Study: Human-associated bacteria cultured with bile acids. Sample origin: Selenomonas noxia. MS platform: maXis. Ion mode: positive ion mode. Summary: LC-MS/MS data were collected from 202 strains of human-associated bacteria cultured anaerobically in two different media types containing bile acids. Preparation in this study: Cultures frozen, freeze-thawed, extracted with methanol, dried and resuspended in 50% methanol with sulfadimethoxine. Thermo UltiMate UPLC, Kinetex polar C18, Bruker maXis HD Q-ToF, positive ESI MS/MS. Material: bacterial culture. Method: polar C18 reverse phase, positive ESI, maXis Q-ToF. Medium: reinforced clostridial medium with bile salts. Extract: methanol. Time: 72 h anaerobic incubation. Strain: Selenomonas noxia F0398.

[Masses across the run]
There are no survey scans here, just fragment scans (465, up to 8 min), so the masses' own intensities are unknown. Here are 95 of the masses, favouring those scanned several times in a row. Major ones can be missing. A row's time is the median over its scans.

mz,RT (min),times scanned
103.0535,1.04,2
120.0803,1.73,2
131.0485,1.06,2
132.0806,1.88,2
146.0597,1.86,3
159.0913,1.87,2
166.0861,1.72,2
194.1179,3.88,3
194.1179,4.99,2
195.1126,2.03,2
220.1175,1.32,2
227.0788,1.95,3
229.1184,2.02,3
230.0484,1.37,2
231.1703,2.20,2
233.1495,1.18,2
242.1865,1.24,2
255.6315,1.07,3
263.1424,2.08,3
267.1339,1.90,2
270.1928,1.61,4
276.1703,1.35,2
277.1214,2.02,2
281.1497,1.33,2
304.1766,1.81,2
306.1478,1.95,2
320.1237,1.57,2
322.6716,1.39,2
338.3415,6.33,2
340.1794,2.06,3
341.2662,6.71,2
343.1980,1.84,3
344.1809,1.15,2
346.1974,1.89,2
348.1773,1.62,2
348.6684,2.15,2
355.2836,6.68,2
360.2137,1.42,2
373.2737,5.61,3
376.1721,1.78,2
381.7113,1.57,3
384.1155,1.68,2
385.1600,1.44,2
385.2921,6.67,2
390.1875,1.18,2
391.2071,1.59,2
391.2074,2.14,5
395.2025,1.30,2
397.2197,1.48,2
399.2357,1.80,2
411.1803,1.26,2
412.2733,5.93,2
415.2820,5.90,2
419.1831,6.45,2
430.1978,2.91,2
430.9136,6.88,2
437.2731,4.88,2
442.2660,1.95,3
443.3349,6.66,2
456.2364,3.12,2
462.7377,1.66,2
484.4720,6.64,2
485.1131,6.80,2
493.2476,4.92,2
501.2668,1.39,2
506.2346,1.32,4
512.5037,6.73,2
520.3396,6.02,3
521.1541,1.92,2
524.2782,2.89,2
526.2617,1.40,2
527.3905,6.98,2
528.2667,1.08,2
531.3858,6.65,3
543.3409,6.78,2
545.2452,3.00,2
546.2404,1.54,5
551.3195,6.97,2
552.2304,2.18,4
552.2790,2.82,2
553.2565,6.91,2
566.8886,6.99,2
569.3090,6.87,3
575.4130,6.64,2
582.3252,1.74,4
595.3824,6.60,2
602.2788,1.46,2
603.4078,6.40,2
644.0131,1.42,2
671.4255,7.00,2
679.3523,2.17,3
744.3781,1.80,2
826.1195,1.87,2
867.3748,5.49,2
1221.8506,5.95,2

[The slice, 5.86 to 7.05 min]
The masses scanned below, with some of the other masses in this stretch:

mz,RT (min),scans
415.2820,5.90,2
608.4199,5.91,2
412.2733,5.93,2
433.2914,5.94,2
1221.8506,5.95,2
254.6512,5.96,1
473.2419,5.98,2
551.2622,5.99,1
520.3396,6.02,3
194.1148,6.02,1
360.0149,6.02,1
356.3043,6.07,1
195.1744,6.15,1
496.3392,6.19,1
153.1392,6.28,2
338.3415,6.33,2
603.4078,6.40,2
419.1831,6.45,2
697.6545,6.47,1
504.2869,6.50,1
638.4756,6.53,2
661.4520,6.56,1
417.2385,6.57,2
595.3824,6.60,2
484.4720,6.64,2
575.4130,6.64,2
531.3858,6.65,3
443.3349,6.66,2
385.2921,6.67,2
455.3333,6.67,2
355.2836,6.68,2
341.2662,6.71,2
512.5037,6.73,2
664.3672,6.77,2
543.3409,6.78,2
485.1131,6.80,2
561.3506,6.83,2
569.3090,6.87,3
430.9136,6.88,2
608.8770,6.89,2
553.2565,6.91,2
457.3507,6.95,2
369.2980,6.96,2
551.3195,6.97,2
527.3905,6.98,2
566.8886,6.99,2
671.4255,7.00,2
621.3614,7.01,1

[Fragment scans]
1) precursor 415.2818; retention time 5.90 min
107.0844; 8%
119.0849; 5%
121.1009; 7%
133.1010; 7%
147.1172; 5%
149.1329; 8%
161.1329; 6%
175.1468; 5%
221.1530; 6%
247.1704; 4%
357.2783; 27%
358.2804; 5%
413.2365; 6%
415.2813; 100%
Likely formula C24H40O4 ([M+Na]+, ion C24H40NaO4+). (p = 0.97). Class: Steroids and steroid derivatives.
Chance of each structure for C24H40O4 [M+Na]+: Deoxycholic acid, CC(CCC(=O)O)C1CCC2C3CCC4CC(O)CCC4(C)C3CC(O)C12C, p=19%; CC(CCC(=O)O)C1CCC2C3CCC4CC(O)CCC4(C)C3C(O)CC12C, p=12%; 1beta,3alpha-Dihydroxy-5beta-cholan-24-oic Acid, CC(CCC(=O)O)C1CCC2C3CCC4CC(O)CC(O)C4(C)C3CCC12C, p=6%; Isodeoxycholic acid, CC(CCC(=O)O)C1CCC2C3C(O)CC4CCCCC4(C)C3CC(O)C12C, p=6%; CC(CCC(=O)O)C1CCC2C3CCC4(O)CC(O)CCC4(C)C3CCC12C, p=5%; not listed, p=52%
Peaks: m/z 415.2813 precursor; m/z 247.1704 C16H23O2+ loss of C8H17NaO2; m/z 221.1530 C14H21O2+ loss of C10H19NaO2; m/z 161.1329 C12H17+; m/z 149.1329 C11H17+; m/z 147.1172 C11H15+; m/z 133.1010 C10H13+; m/z 121.1009 C9H13+; m/z 119.0849 C9H11+

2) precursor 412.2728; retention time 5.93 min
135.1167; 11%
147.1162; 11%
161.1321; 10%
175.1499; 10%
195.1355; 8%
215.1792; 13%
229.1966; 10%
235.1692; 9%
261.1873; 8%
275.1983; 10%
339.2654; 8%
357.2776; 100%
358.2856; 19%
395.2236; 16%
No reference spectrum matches. Formula: undetermined. Fragments with one fitting formula: 161.1321 C12H17+, 147.1162 C11H15+, 135.1167 C10H15+.

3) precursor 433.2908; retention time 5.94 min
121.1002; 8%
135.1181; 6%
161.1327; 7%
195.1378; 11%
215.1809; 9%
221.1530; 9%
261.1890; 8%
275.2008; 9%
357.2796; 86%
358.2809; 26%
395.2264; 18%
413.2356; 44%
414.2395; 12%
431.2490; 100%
Tentative composition C24H42NaO5+. Another ion of the same compound would help confirm this. Some main peaks are unassigned, so the spectrum may be mixed.

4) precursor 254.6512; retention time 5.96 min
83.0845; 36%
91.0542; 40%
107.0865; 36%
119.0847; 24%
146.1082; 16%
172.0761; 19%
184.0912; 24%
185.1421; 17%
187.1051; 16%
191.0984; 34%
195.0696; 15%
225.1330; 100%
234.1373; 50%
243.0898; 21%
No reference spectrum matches. Formula: undetermined.

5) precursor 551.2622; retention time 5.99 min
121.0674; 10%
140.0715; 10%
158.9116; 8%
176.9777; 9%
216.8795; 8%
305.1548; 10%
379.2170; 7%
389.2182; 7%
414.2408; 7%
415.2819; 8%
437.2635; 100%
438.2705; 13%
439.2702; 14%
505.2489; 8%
Tentative composition C30H40NaO8+. This scan alone may not settle the call. (p = 0.76).
Peaks: m/z 437.2635 C26H38NaO4+ loss of C4H2O4; m/z 389.2182 C19H33O8+ loss of C11H7Na; m/z 305.1548 C21H21O2+

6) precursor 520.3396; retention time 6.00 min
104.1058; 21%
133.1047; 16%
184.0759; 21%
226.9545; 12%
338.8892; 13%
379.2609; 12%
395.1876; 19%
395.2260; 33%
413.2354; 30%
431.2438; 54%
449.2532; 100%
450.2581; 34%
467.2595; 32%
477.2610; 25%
Tentative composition C26H51NO7P+.

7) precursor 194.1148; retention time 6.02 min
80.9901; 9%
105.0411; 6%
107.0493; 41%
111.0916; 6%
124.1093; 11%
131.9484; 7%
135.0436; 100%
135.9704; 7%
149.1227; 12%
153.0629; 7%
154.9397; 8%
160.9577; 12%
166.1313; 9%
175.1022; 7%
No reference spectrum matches. Formula: undetermined.

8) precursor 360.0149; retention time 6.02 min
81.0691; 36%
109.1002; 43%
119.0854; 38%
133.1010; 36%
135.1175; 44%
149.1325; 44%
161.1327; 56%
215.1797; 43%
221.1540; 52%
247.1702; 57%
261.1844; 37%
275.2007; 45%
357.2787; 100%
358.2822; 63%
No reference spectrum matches. Formula: undetermined. Fragments with one fitting formula: 149.1325 C11H17+, 135.1175 C10H15+, 133.1010 C10H13+, 119.0854 C9H11+, 81.0691 C6H9+.

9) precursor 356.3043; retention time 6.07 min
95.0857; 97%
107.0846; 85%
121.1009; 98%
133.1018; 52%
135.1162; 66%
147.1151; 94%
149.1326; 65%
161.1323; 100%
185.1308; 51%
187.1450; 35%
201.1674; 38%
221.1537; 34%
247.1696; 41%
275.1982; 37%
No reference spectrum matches. Formula: undetermined. Fragments with one fitting formula: 161.1323 C12H17+, 149.1326 C11H17+, 135.1162 C10H15+, 133.1018 C10H13+, 121.1009 C9H13+, 95.0857 C7H11+.

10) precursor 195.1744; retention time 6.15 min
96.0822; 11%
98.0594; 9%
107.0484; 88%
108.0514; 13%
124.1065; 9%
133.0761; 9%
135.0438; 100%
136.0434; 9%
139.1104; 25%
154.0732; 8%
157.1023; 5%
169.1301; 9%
The ion is C13H23O+. This scan alone may not settle the call. Some main peaks are unassigned, so the spectrum may be mixed.

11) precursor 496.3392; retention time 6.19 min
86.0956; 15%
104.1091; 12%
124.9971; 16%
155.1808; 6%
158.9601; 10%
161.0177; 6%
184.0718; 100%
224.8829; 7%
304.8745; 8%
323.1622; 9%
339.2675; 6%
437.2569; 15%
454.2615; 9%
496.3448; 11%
The ion is C24H51NO7P+.

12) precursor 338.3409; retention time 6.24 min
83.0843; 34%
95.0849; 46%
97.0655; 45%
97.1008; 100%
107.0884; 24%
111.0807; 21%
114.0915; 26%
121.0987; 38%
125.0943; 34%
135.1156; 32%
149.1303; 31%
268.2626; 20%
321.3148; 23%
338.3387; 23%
The ion is C22H44NO+. This scan alone may not settle the call.

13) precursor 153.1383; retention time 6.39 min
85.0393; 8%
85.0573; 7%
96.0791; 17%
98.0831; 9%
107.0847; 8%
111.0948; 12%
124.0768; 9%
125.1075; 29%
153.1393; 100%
The ion is C9H17N2+. This scan alone may not settle the call.

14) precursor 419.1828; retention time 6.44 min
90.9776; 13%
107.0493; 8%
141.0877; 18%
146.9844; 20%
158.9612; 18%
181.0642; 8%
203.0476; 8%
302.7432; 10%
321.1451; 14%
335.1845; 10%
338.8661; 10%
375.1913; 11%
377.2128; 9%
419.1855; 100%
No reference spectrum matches. Ranked ion formulas (unconfirmed): C17H33NaO8P+ 0.15. Precursor loses CO2 to 375.1913. Fragments with one fitting formula: 107.0493 C7H7O+.

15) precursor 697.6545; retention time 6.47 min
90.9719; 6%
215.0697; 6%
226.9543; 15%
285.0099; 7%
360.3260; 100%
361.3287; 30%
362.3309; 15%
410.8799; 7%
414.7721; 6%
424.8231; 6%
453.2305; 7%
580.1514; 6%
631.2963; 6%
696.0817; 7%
Tentative composition C44H86N2NaO2+. This scan alone may not settle the call. (p = 0.82).
Peaks: m/z 360.3260 C24H42NO+

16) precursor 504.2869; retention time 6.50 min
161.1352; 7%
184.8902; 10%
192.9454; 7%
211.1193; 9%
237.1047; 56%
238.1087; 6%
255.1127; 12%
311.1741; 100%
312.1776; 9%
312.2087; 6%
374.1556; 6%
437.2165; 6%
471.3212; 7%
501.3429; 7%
Tentative composition C30H38N3O4+. (p = 0.53).
Peaks: m/z 311.1741 C19H23N2O2+ loss of C11H15NO2; m/z 255.1127 C15H15N2O2+

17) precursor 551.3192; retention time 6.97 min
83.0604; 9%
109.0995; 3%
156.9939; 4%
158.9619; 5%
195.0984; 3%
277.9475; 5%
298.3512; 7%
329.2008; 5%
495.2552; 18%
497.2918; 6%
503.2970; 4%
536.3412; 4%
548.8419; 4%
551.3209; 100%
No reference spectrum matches. Formula: undetermined. Precursor loses C4H8 to 495.2552. Fragments with one fitting formula: 83.0604 C4H7N2+.

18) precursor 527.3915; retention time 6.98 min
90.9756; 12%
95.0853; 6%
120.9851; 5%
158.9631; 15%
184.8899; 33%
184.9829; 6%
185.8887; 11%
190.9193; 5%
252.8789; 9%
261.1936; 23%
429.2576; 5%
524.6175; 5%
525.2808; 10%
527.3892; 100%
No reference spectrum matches. Formula: undetermined. Fragments with one fitting formula: 95.0853 C7H11+.

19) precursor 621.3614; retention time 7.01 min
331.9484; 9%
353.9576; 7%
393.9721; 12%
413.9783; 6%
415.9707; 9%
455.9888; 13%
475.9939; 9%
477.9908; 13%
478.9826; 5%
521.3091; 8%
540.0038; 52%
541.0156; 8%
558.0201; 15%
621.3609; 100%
Tentative composition C34H53O10+. This spectrum alone may not be enough to confirm it. Some main peaks are unassigned, so the spectrum may be mixed.

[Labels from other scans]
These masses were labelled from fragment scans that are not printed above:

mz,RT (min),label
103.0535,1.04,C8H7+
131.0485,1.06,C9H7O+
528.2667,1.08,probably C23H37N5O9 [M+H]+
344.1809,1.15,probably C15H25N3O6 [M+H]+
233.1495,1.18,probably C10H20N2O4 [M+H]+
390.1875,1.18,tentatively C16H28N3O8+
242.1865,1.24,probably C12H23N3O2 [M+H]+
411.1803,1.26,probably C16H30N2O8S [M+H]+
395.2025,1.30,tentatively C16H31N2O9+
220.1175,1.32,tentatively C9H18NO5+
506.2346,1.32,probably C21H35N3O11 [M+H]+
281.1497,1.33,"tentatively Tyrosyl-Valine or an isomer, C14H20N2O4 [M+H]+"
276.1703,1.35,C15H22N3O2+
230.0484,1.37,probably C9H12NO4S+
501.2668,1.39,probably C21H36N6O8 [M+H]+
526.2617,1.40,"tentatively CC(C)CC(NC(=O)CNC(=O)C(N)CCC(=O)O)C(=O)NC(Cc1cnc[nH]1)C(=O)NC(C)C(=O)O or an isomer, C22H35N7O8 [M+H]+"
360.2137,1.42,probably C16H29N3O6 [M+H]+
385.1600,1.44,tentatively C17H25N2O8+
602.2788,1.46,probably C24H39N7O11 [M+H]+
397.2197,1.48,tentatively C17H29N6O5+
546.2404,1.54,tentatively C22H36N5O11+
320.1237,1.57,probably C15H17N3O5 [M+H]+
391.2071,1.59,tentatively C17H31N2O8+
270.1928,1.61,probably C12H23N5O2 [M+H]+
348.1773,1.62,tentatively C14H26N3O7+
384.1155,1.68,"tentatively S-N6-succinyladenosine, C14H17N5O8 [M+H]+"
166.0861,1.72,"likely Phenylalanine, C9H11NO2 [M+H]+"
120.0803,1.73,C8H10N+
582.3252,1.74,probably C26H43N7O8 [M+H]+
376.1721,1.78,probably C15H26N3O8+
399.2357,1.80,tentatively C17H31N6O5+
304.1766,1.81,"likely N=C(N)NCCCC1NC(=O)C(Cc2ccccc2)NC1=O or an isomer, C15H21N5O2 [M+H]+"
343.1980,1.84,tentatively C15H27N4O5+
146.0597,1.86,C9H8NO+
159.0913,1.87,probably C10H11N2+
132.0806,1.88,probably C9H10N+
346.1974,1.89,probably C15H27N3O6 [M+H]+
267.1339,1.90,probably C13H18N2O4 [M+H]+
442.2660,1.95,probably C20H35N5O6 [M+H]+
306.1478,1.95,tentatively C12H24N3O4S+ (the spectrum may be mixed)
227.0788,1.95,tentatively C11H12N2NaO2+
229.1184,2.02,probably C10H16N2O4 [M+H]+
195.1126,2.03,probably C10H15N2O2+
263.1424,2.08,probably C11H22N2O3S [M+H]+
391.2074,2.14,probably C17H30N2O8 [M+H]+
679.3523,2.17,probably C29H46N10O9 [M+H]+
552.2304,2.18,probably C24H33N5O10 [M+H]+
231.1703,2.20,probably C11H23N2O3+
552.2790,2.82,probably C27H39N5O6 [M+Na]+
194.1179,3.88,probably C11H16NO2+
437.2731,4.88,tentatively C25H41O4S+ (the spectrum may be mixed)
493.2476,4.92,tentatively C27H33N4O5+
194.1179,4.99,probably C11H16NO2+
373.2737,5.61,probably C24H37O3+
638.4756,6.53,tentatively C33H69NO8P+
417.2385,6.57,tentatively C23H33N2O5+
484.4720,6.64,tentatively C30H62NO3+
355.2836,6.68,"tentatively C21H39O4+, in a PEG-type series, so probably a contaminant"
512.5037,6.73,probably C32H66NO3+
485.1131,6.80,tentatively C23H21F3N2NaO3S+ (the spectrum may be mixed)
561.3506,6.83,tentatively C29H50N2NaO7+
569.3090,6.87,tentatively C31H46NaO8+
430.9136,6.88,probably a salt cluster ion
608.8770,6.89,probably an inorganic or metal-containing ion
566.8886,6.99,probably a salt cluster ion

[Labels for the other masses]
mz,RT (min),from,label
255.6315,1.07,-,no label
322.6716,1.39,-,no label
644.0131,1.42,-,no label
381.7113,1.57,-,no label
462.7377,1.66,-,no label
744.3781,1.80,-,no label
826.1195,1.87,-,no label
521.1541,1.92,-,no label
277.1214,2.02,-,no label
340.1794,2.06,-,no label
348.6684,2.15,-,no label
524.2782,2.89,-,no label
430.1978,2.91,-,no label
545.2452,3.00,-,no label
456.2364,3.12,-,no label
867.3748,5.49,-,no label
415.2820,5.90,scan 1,probably C24H40O4 [M+Na]+
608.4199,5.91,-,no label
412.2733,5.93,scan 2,no label
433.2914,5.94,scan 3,tentatively C24H42NaO5+ (the spectrum may be mixed)
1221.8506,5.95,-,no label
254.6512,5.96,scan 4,no label
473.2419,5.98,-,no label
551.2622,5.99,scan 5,tentatively C30H40NaO8+
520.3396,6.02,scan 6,tentatively C26H51NO7P+
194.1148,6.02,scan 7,no label
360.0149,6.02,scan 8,no label
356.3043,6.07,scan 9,no label
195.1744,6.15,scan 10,probably C13H23O+ (the spectrum may be mixed)
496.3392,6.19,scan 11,probably C24H51NO7P+
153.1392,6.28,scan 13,probably C9H17N2+
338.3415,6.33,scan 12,probably C22H44NO+
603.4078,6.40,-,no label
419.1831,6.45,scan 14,no label
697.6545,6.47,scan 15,tentatively C44H86N2NaO2+
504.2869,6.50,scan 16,tentatively C30H38N3O4+
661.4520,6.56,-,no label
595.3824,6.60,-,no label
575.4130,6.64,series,"likely a PEG-type polymer or detergent, one of a series with steps of C2H4O"
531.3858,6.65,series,"likely a PEG-type polymer or detergent, one of a series with steps of C2H4O"
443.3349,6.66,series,"likely a PEG-type polymer or detergent, one of a series with steps of C2H4O"
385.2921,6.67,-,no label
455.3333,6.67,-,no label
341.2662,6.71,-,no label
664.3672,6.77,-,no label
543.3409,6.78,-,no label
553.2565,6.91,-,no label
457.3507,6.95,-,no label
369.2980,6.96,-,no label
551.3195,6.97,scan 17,no label
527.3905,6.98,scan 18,no label
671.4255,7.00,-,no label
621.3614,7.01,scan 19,tentatively C34H53O10+ (the spectrum may be mixed)